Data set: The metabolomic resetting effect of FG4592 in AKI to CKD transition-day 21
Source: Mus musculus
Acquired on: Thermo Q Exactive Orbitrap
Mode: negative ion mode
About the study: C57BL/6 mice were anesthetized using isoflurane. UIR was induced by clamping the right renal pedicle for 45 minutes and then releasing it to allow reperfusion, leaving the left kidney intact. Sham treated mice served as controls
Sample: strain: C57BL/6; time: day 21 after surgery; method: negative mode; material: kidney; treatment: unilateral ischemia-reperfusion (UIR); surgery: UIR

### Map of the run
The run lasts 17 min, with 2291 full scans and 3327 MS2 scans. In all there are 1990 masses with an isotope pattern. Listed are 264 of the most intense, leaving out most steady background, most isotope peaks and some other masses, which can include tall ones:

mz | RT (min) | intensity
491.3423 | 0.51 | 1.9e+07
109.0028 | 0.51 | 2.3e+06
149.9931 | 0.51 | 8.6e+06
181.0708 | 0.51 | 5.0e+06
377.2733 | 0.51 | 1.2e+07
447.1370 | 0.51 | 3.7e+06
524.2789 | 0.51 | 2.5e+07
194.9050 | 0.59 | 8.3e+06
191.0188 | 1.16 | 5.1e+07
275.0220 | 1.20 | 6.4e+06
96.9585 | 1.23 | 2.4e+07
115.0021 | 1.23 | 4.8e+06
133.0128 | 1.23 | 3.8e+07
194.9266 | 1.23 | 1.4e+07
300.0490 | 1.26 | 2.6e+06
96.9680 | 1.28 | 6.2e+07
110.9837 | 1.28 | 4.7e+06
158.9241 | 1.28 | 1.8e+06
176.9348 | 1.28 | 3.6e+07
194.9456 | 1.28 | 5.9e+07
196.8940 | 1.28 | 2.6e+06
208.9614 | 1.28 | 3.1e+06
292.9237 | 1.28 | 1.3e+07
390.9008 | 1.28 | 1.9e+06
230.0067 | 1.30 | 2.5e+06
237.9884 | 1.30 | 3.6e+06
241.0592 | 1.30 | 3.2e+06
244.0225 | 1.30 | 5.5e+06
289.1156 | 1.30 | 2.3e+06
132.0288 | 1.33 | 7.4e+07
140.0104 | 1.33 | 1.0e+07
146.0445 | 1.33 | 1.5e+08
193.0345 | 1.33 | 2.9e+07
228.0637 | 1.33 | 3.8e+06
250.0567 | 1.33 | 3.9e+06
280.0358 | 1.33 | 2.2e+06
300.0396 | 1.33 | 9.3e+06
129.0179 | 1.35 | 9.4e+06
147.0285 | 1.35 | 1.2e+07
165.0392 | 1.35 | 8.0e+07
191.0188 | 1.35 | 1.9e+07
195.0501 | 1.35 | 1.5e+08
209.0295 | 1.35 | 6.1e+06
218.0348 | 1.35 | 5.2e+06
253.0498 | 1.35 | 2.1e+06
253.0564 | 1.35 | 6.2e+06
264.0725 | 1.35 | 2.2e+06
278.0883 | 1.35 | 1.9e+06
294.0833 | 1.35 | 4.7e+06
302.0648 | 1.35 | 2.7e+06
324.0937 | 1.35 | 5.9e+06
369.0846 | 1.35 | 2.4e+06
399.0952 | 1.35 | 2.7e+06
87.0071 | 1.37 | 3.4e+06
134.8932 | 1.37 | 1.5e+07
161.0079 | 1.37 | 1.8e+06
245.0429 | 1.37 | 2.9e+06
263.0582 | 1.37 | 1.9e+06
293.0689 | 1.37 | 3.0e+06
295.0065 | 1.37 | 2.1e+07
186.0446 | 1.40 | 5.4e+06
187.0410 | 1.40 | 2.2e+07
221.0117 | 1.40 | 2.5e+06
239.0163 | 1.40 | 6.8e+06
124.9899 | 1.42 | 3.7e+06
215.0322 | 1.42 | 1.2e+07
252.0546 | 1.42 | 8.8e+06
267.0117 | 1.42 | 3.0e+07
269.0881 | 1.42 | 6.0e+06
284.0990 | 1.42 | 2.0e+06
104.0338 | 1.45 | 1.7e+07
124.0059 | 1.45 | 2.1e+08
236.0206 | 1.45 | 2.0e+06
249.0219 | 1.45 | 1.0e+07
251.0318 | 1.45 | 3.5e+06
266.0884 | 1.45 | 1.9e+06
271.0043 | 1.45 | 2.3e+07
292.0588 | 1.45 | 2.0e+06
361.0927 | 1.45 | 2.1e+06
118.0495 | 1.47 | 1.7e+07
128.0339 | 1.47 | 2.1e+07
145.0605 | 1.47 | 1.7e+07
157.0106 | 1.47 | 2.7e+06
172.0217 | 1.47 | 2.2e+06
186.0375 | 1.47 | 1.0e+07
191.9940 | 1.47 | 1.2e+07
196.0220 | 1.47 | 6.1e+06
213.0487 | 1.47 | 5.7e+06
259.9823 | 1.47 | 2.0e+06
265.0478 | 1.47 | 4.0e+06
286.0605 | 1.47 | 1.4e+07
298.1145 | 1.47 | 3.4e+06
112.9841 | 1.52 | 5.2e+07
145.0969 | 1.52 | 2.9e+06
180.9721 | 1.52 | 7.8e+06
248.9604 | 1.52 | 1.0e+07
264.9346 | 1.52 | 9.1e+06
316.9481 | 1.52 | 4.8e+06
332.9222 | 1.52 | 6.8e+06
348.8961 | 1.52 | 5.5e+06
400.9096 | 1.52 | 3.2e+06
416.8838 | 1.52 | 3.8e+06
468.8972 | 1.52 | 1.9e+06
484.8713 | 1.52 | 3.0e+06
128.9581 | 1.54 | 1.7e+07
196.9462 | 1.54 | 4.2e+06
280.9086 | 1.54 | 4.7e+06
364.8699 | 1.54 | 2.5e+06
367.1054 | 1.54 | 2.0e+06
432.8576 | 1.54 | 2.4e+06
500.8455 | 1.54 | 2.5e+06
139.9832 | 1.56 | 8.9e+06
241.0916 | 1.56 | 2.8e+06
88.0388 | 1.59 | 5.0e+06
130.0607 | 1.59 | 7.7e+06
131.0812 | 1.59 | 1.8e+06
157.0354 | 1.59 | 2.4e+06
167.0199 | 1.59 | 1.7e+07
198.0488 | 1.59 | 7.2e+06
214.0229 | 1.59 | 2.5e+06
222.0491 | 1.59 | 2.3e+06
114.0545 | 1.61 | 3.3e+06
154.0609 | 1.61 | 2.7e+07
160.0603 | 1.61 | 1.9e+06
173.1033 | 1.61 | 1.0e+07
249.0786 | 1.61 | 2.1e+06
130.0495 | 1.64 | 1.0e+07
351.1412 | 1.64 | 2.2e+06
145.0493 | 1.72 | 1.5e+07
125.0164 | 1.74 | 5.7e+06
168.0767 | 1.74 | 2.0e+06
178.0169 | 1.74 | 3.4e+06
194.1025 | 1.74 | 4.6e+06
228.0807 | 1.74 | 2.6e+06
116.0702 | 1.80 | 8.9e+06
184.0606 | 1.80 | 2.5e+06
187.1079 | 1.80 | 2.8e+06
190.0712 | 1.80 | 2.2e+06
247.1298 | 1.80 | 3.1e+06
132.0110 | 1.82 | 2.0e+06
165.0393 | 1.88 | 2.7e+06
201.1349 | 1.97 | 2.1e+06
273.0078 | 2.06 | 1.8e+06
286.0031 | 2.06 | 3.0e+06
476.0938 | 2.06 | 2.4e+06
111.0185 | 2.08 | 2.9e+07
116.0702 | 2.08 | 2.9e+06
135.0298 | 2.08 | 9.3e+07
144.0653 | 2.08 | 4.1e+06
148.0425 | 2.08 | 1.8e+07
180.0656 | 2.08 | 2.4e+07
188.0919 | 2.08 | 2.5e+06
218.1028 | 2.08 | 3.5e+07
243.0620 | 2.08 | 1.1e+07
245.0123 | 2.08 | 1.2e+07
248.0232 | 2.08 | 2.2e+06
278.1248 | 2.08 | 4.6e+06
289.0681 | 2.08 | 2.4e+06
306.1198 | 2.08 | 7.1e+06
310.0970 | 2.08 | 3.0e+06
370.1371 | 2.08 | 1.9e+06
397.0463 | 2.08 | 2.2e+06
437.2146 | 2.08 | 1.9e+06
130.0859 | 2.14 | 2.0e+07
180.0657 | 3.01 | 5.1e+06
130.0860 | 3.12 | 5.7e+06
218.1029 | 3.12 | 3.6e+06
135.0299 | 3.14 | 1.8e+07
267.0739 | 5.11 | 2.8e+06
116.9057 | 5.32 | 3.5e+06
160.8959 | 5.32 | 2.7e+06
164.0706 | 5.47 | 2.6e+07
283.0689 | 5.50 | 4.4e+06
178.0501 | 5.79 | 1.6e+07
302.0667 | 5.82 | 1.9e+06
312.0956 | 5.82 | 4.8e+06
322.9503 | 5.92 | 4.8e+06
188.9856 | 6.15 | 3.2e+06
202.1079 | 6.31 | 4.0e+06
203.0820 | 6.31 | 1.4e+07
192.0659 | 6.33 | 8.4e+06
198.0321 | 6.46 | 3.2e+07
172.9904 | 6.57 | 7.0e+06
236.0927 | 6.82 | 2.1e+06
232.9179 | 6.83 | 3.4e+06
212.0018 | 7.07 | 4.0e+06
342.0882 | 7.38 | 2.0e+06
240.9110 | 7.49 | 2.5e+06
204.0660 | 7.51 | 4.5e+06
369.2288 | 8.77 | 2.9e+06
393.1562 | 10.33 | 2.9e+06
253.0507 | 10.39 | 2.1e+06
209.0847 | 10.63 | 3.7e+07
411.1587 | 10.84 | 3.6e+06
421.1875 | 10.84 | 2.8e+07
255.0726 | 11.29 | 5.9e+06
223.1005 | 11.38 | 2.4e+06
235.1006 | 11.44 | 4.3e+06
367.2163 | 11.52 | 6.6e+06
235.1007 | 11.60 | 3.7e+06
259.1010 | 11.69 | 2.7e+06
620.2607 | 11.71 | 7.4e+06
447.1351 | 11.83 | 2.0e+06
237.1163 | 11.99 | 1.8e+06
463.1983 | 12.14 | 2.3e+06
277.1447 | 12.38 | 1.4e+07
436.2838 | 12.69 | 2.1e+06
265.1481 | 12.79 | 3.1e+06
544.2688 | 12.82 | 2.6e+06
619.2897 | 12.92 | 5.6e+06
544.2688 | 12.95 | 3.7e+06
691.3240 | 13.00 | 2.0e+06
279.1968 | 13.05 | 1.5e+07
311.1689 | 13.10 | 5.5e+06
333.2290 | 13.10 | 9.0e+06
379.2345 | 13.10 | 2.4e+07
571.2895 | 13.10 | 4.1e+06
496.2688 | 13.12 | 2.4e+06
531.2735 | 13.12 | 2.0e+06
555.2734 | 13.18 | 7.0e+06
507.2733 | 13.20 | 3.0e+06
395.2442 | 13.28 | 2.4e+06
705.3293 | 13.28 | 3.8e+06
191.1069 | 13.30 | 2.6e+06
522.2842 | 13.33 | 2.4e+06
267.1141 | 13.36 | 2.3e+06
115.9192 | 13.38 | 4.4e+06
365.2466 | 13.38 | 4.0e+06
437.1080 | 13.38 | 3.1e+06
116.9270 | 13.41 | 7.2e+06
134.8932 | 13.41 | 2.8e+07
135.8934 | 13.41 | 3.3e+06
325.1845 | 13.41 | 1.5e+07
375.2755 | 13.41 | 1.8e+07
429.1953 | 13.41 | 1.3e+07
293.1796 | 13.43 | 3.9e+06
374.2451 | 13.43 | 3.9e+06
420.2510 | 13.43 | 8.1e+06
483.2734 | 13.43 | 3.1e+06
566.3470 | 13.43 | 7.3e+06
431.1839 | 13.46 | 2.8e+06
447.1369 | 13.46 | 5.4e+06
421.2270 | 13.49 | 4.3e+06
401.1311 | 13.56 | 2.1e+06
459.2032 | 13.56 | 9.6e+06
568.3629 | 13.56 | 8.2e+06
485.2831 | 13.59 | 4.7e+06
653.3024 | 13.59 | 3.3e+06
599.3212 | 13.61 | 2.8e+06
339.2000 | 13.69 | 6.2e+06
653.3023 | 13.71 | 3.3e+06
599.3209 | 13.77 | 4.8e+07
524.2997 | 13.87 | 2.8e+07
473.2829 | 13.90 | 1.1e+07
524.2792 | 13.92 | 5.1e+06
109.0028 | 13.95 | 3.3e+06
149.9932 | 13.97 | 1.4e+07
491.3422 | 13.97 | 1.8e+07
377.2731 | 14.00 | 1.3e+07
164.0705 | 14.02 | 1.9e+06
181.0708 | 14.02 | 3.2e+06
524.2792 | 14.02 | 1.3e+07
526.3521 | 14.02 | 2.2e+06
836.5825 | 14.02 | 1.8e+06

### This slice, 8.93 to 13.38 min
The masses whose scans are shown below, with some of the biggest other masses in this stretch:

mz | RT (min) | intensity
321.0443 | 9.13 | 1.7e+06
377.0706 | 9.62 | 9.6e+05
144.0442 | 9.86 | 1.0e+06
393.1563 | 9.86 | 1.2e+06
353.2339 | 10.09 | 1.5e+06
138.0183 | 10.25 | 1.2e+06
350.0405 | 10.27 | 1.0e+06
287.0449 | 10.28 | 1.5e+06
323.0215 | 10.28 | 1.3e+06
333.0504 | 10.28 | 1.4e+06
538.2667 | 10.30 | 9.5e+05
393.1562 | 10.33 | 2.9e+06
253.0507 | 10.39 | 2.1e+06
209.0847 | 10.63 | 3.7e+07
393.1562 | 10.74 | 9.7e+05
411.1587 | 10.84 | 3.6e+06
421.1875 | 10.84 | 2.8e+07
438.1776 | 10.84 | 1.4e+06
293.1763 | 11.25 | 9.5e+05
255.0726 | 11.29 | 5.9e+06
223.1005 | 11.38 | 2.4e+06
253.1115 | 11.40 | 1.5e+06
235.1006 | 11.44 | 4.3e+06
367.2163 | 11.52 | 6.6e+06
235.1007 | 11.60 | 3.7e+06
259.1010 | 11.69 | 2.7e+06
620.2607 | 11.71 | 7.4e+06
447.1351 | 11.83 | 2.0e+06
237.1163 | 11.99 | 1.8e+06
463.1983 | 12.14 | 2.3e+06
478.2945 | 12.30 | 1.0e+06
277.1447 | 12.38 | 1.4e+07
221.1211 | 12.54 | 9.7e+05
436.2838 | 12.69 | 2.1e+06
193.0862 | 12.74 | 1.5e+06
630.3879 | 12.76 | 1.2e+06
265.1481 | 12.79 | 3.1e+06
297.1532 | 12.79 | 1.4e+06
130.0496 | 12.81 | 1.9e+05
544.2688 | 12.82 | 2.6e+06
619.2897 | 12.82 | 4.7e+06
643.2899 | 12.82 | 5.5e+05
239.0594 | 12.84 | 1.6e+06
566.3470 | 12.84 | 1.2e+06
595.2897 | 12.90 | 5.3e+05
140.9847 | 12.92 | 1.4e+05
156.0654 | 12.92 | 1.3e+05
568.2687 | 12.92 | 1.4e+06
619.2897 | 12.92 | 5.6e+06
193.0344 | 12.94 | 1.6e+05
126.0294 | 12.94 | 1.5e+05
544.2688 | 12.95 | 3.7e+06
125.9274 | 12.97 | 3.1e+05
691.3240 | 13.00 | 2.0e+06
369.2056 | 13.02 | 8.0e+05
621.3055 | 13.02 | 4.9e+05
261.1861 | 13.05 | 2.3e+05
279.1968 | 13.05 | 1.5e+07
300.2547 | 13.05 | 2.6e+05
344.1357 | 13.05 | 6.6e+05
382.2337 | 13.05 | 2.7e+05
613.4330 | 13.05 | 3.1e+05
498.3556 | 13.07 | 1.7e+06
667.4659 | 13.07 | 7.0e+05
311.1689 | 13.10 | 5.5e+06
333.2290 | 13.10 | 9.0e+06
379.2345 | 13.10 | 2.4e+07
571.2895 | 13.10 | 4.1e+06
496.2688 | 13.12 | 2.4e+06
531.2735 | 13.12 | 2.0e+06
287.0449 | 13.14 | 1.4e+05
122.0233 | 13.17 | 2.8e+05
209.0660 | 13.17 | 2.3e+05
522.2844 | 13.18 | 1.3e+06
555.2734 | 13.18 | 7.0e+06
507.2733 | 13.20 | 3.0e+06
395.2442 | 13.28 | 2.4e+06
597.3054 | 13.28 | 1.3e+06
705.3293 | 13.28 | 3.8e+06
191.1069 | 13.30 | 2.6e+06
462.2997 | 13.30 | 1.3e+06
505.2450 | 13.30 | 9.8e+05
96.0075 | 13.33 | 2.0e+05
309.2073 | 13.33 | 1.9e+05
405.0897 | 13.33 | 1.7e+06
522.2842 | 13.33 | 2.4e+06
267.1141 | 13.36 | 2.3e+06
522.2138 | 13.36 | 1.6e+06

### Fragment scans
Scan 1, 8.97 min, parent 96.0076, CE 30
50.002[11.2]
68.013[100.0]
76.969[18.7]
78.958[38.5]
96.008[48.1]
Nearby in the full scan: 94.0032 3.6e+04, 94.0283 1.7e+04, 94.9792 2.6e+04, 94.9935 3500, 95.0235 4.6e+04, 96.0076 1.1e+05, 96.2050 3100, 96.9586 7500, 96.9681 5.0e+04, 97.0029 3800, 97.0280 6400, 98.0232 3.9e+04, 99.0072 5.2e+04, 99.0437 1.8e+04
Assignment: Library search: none. No confident formula. Mass differences fit CO to 68.013, CH2O2 to 50.002. Small ions: 68.013 C3H2NO-.

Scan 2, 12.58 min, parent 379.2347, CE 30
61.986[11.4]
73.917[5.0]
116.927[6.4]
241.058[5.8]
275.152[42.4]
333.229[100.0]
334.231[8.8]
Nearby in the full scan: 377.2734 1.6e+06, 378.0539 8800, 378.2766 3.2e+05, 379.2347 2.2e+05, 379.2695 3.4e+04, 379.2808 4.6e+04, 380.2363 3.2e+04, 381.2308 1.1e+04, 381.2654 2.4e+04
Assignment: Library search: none. Candidate ion formulas, none certain: C19H31N4O4- 0.16. Mass differences fit CH2O2 to 333.229.

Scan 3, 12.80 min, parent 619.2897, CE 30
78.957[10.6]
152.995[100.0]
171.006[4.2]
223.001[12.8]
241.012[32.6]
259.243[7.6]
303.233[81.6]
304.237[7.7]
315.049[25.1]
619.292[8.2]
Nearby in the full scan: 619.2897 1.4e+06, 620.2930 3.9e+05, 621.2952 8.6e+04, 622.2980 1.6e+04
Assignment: Fragments are those of a lysophosphatidylinositol. Mass fits LPI 20:4, C29H49O12P, as [M-H]-. The chain is known only by its carbons and double bonds.
Annotated peaks: m/z 315.049 C16H11O7-; m/z 259.243 C19H31-; m/z 152.995 C3H6O5P-; m/z 78.957 O3P-

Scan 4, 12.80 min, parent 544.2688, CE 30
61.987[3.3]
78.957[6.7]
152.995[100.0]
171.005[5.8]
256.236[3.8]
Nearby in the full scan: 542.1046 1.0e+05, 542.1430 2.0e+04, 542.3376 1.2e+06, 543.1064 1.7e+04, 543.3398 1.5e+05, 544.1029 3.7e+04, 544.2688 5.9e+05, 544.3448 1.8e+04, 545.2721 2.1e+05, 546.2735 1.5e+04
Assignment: [M-H]- of LPS 20:4, C26H44NO9P. (p = 0.94).
Annotated peaks: m/z 152.995 C3H6O5P-; m/z 78.957 O3P-

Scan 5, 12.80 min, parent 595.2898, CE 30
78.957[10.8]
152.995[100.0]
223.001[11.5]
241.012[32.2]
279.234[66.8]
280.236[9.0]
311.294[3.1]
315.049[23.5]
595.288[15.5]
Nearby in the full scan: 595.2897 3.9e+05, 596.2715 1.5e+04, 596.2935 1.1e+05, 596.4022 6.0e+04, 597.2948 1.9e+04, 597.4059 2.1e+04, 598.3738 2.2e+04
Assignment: C27H49O12P, seen as [M-H]-: LPI 18:2.
Annotated peaks: m/z 595.288 C27H48O12P- precursor; m/z 315.049 C16H11O7-; m/z 152.995 C3H6O5P-; m/z 78.957 O3P-

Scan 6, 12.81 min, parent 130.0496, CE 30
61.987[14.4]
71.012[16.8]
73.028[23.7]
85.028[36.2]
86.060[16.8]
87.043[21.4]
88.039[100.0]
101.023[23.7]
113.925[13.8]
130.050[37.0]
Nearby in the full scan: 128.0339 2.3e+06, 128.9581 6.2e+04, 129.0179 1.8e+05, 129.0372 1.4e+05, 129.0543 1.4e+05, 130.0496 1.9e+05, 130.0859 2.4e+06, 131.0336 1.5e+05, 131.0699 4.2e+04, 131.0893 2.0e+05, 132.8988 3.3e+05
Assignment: Ion formula C5H8NO3-; adduct and structure open. (p = 0.91).
Annotated peaks: m/z 130.050 C5H8NO3- precursor; m/z 101.023 C4H5O3- (CH3N lost); m/z 88.039 C3H6NO2- (C2H2O lost); m/z 87.043 C4H7O2- (HNCO lost); m/z 86.060 C4H8NO- (CO2 lost); m/z 85.028 C4H5O2- (CH3NO lost); m/z 73.028 C3H5O2- (C2H3NO lost); m/z 71.012 C3H3O2- (C2H5NO lost)

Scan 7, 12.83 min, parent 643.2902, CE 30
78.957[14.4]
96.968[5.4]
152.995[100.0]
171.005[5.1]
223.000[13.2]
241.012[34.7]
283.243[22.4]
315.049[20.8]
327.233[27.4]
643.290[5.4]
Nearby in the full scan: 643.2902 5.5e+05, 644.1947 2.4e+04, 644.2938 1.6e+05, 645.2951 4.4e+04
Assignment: [M-H]- of LPI 22:6, C31H49O12P; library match, given at the level the spectrum supports. The chain is known only by its carbons and double bonds.
Annotated peaks: m/z 283.243 C21H31-; m/z 171.005 C3H8O6P-; m/z 152.995 C3H6O5P-; m/z 96.968 H2O4P-; m/z 78.957 O3P-

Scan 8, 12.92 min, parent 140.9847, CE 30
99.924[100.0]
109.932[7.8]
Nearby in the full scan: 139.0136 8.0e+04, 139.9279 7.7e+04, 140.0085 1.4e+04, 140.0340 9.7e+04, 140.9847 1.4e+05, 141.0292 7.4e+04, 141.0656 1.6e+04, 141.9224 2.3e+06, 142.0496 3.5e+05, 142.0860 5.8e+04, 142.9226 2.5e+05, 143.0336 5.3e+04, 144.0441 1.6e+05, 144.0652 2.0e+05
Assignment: Reads as inorganic or metal-containing ion. (p = 0.80)

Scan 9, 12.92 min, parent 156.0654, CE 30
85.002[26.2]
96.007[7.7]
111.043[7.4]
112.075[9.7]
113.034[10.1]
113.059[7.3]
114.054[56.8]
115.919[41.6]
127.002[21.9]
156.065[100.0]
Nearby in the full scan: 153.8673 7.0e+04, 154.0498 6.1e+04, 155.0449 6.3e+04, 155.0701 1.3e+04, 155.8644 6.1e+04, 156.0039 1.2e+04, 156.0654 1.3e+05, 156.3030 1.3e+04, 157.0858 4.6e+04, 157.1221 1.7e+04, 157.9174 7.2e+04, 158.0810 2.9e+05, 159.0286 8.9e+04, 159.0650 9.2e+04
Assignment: [M-H]- of C7H11NO3; best candidate, uncertain: N-acetylproline, CC(=O)N1CCCC1C(=O)O.

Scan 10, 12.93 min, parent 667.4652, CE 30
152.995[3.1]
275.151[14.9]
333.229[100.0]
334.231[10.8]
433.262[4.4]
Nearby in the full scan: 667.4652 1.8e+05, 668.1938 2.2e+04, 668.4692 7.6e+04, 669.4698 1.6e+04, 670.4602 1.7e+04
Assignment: Possibly a dimer of the ion at 333.229. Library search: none. Candidate ion formulas, none certain: C33H68N2O9P- 0.09.

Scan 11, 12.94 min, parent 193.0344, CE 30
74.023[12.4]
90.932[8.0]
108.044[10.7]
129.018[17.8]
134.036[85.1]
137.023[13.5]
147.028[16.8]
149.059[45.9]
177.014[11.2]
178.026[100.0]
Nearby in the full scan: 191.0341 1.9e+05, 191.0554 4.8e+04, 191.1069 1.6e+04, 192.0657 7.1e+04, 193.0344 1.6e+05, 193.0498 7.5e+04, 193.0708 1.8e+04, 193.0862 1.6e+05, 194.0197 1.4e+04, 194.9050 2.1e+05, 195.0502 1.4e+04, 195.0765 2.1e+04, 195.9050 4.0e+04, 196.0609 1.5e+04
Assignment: Best ion formula, uncertain: C6H9O7-. The spectrum may be mixed.

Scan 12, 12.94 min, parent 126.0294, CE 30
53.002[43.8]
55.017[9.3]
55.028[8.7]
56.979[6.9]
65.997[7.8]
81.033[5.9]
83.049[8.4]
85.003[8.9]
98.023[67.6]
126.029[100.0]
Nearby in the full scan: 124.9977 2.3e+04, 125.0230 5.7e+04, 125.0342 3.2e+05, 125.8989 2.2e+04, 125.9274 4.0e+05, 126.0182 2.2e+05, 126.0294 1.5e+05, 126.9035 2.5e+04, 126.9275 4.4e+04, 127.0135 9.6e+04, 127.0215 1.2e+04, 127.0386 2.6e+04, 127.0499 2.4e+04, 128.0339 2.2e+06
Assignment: C4H4N3O2-; most likely C4H5N3O2 as [M-H]-. No structure assigned. The spectrum may be mixed.

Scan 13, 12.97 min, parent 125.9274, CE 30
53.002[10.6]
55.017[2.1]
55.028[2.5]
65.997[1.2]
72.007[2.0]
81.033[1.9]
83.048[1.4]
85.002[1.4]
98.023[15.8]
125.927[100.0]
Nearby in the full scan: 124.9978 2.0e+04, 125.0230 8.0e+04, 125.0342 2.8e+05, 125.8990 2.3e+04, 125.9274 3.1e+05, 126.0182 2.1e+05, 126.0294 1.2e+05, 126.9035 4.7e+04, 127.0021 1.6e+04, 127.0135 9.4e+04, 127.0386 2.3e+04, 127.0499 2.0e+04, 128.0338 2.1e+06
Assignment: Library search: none. No confident formula. The spectrum may be mixed.

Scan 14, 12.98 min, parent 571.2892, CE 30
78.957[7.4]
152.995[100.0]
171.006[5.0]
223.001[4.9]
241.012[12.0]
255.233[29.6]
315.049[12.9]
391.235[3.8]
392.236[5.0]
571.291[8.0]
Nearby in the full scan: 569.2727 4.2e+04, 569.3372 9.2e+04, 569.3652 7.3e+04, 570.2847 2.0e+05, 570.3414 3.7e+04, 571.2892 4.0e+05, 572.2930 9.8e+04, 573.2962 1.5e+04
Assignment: Lipid: LPI 16:0 (C25H49O12P, [M-H]-).
Annotated peaks: m/z 255.233 C16H31O2-; m/z 152.995 C3H6O5P-; m/z 78.957 O3P-

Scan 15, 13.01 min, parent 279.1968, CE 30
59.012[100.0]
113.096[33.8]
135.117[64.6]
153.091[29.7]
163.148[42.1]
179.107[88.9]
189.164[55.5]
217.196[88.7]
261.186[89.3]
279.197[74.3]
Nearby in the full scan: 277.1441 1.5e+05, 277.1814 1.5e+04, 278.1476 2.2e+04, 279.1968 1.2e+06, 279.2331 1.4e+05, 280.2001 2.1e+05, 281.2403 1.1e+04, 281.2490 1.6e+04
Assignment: FA 17:3;O, C17H28O3, [M-H]- (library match).
Annotated peaks: m/z 279.197 C17H27O3- precursor; m/z 217.196 C16H25- (CH2O3 lost); m/z 189.164 C14H21- (C3H6O3 lost); m/z 179.107 C11H15O2-; m/z 163.148 C12H19-; m/z 135.117 C10H15-; m/z 113.096 C7H13O-; m/z 59.012 C2H3O2-

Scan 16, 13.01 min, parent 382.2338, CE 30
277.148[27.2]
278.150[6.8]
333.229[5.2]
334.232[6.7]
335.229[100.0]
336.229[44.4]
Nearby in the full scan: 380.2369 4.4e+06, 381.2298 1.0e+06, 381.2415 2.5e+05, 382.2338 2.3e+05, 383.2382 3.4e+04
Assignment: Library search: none. Candidate ion formulas, none certain: C19H32N3O5- 0.73.

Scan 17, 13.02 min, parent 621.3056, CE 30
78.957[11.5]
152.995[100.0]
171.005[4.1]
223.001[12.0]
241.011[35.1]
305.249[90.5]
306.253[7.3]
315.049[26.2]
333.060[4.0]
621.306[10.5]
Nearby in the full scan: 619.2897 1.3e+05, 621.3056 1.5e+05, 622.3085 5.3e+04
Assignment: Ion formula C29H50O12P-; adduct and structure open. (p = 1.00).
Annotated peaks: m/z 315.049 C16H11O7-; m/z 171.005 C3H8O6P-; m/z 152.995 C3H6O5P-; m/z 78.957 O3P-

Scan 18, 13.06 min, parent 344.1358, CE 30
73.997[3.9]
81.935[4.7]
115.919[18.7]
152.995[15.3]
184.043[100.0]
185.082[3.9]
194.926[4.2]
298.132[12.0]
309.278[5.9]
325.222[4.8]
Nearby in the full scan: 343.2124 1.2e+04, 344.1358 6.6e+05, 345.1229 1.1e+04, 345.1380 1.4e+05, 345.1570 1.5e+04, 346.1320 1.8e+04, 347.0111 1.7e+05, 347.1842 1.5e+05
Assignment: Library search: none. Candidate ion formulas, none certain: C14H23N3O5P- 0.17.

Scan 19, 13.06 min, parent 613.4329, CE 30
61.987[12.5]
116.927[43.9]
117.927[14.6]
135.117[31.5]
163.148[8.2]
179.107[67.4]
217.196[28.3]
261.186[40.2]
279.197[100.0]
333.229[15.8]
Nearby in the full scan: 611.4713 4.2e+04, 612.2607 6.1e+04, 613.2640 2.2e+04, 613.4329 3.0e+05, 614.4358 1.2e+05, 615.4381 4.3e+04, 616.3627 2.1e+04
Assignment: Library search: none. No confident formula. Small ions: 163.148 C12H19-.

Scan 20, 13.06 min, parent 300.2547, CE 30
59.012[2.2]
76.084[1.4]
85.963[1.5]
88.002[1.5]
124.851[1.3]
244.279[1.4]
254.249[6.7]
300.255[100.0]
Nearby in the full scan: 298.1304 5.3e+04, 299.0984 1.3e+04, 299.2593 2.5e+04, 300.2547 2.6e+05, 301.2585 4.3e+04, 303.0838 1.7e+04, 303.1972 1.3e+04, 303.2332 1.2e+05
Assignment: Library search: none. No confident formula. Mass differences fit CH2O2 to 254.249. Small ions: 59.012 C2H3O2-.

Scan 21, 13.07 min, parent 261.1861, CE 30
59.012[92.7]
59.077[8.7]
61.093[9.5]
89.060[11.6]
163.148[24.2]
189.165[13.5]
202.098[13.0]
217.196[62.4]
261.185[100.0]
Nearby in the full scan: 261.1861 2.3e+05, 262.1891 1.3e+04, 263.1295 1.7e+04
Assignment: Comes out with scan 15, and the two masses fit one molecule, C17H28O3, as [M-H]- there and [M-H-H2O]- here. Going by this scan only: [M-H]- of FA 17:4, C17H26O2. (p = 0.97).
Annotated peaks: m/z 261.185 C17H25O2- precursor; m/z 217.196 C16H25- (CO2 lost); m/z 163.148 C12H19- (C5H6O2 lost); m/z 59.012 C2H3O2-

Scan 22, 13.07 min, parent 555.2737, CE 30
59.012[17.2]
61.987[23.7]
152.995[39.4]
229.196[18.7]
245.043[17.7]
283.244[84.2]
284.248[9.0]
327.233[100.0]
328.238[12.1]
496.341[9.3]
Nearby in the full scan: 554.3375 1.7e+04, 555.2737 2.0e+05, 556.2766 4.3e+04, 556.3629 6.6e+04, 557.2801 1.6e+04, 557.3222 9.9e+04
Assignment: Ion formula C28H44O9P-; adduct and structure open.

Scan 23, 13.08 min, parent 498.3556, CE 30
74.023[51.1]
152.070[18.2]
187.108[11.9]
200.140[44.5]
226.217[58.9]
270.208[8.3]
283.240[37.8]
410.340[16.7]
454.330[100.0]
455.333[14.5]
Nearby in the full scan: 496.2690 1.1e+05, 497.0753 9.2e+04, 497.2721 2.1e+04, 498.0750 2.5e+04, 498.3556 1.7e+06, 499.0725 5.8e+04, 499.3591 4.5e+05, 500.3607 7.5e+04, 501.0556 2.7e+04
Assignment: C26H48N3O6-; most likely C26H49N3O6 as [M-H]-. No structure assigned. (p = 0.97).
Annotated peaks: m/z 226.217 C14H28NO-; m/z 187.108 C8H15N2O3-; m/z 152.070 C8H10NO2-; m/z 74.023 C2H4NO2-

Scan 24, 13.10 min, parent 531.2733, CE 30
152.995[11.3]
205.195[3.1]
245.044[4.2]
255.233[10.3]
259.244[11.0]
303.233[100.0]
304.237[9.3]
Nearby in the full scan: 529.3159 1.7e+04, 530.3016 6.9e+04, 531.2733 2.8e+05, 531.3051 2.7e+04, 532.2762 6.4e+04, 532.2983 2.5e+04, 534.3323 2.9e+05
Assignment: Level 3: LPG 20:4 | C26H45O9P | [M-H]-.
Annotated peaks: m/z 245.044 C13H9O5-; m/z 152.995 C3H6O5P-

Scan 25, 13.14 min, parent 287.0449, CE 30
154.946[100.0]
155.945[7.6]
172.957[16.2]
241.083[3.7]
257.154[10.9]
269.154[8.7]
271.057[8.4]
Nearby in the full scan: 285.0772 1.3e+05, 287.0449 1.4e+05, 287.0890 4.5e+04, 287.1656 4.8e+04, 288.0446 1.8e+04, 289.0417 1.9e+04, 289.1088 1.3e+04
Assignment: Reads as inorganic or metal-containing ion. (p = 0.80)

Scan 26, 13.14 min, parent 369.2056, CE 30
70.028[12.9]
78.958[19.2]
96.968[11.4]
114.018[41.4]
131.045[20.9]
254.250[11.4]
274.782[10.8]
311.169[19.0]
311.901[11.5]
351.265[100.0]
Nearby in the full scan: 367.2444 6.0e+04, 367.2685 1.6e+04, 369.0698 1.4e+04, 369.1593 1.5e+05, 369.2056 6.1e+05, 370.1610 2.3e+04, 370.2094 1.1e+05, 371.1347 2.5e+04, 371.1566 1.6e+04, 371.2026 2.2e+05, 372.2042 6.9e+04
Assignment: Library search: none. No confident formula. Small ions: 114.018 C4H4NO3-, 70.028 C3H4NO-.

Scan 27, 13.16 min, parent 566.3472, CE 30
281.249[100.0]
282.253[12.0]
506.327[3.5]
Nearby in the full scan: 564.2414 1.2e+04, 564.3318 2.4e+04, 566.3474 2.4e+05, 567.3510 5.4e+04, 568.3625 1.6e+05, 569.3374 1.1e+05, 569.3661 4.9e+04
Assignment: Ion formula C27H53NO9P-; adduct and structure open.

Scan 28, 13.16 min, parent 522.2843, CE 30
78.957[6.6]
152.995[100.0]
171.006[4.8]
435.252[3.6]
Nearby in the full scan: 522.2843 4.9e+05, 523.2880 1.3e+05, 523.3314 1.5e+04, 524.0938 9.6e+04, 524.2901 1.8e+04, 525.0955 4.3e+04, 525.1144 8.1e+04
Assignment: [M-H]- of LPS 18:1, C24H46NO9P. (p = 0.93).
Annotated peaks: m/z 152.995 C3H6O5P-; m/z 78.957 O3P-

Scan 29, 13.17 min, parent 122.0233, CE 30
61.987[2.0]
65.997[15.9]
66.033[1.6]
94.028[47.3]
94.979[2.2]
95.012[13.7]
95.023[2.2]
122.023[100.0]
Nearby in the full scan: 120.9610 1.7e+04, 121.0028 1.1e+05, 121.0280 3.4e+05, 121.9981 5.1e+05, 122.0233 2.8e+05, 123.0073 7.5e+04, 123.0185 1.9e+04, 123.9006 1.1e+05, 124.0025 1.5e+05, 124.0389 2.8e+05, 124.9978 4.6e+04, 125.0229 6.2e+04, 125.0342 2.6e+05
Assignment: C6H4NO2-; most likely C6H5NO2 as [M-H]-. No structure assigned. (p = 0.89) The spectrum may be mixed.
Annotated peaks: m/z 122.023 C6H4NO2- precursor; m/z 95.012 C5H3O2- (HCN lost); m/z 94.028 C5H4NO- (CO lost); m/z 65.997 C3NO- (C3H4O lost)

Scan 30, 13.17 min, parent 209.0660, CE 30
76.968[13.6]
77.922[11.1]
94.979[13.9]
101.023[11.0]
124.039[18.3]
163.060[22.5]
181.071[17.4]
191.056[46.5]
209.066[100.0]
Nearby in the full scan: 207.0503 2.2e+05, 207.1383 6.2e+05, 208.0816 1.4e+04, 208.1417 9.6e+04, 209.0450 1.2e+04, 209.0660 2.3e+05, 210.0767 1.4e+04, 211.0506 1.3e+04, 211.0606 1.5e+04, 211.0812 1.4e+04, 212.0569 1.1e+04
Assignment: Best ion formula, uncertain: C7H13O7-. Another ion of the same compound would help confirm this. (p = 0.78).
Annotated peaks: m/z 209.066 C7H13O7- precursor; m/z 191.056 C7H11O6- (H2O lost); m/z 181.071 C6H13O6- (CO lost); m/z 163.060 C6H11O5- (CH2O2 lost); m/z 101.023 C4H5O3-

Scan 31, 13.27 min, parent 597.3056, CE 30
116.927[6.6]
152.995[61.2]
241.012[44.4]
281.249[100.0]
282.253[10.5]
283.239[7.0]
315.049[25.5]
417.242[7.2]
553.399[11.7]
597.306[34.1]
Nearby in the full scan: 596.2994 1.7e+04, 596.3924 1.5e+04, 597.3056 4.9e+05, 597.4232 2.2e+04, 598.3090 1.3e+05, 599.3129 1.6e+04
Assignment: Ion formula C27H50O12P-; adduct and structure open.

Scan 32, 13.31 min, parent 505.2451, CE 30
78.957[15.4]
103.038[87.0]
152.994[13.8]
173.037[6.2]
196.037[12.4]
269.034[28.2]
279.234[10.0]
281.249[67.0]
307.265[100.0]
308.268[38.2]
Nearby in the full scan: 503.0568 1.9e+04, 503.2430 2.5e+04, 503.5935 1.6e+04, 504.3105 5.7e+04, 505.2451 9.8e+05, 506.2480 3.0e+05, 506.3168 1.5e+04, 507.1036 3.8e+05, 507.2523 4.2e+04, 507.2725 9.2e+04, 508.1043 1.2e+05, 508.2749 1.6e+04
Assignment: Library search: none. Candidate ion formulas, none certain: C24H43O7P2- 0.53. If right, neutral C24H44O7P2, [M-H]-. Under C24H43O7P2-: peaks explained: 103.038 C4H7O3-, 78.957 O3P-.

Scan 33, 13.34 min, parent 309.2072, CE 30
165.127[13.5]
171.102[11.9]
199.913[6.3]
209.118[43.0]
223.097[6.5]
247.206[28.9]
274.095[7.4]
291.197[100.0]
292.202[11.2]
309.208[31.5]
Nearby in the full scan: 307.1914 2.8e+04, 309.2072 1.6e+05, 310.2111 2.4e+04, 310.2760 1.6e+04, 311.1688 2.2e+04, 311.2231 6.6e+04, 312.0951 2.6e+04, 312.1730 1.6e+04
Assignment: Ion formula C18H29O4-; adduct and structure open.

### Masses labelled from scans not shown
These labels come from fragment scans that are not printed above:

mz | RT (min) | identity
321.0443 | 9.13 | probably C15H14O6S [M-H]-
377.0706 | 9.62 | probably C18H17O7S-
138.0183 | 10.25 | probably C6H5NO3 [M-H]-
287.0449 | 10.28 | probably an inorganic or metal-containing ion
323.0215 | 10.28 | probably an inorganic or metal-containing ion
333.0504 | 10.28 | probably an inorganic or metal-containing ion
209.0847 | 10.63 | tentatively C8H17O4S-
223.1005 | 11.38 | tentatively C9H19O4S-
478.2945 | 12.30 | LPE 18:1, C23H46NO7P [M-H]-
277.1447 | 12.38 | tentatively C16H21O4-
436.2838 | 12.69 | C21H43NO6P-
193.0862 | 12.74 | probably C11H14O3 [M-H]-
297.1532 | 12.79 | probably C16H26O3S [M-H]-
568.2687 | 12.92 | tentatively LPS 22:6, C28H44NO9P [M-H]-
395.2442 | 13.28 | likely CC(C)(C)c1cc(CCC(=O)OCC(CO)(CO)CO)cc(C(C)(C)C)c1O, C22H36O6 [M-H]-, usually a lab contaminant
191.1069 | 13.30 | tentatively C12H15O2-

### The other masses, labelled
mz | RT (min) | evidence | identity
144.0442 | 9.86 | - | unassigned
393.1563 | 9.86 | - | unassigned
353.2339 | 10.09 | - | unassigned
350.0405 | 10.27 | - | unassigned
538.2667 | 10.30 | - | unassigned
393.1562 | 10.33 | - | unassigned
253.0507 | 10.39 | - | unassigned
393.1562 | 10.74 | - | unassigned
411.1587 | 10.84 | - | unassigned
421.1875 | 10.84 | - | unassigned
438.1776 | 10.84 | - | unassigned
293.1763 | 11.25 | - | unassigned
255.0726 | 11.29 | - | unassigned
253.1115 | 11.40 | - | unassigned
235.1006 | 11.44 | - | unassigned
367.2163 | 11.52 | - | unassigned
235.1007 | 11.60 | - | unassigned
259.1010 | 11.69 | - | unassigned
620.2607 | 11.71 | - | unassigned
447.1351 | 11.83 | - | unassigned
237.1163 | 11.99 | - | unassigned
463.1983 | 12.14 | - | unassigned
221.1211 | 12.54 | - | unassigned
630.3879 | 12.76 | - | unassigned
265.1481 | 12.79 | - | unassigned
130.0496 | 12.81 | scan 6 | C5H8NO3-
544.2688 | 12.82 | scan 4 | LPS 20:4, C26H44NO9P [M-H]-
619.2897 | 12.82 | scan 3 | LPI 20:4, C29H49O12P [M-H]-
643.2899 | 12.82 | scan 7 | putatively LPI 22:6, C31H49O12P [M-H]-
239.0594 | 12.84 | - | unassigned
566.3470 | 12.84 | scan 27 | probably C27H53NO9P-
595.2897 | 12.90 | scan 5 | putatively LPI 18:2, C27H49O12P [M-H]-
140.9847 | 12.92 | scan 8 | probably an inorganic or metal-containing ion
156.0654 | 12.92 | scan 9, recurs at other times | tentatively N-acetylproline, C7H11NO3 [M-H]- (perhaps background, or a peak's tail)
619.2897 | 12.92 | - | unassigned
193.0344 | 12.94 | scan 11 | tentatively C6H9O7- (the spectrum may be mixed)
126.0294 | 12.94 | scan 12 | probably C4H5N3O2 [M-H]- (the spectrum may be mixed)
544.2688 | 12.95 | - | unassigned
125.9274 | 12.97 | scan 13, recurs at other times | unassigned (perhaps background, or a peak's tail)
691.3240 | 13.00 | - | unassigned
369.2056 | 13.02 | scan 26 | unassigned
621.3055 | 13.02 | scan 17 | C29H50O12P-
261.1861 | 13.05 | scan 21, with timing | FA 17:4, C17H26O2 [M-H]-, though it may just be [M-H-H2O]- of the molecule that gives 279.1968 (putatively FA 17:3;O)
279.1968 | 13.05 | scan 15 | putatively FA 17:3;O, C17H28O3 [M-H]-
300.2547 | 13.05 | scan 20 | unassigned
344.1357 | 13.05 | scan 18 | unassigned
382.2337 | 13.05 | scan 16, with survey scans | probably an isotope peak of 379.2345
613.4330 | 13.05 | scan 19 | unassigned
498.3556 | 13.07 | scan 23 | probably C26H49N3O6 [M-H]-
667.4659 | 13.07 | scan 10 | unassigned
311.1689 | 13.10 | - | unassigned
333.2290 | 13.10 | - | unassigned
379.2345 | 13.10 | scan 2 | unassigned
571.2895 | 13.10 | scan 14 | LPI 16:0, C25H49O12P [M-H]-
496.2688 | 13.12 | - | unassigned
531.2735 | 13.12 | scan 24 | LPG 20:4, C26H45O9P [M-H]-
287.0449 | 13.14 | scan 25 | probably an inorganic or metal-containing ion
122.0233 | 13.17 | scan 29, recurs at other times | probably C6H5NO2 [M-H]- (the spectrum may be mixed) (perhaps background, or a peak's tail)
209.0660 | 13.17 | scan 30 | tentatively C7H13O7-
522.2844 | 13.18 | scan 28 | LPS 18:1, C24H46NO9P [M-H]-
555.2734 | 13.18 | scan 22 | probably C28H44O9P-
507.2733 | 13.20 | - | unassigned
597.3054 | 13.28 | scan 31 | probably C27H50O12P-
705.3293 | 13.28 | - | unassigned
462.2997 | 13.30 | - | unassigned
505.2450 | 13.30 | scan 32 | unassigned
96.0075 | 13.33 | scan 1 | unassigned
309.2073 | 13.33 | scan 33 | probably C18H29O4-
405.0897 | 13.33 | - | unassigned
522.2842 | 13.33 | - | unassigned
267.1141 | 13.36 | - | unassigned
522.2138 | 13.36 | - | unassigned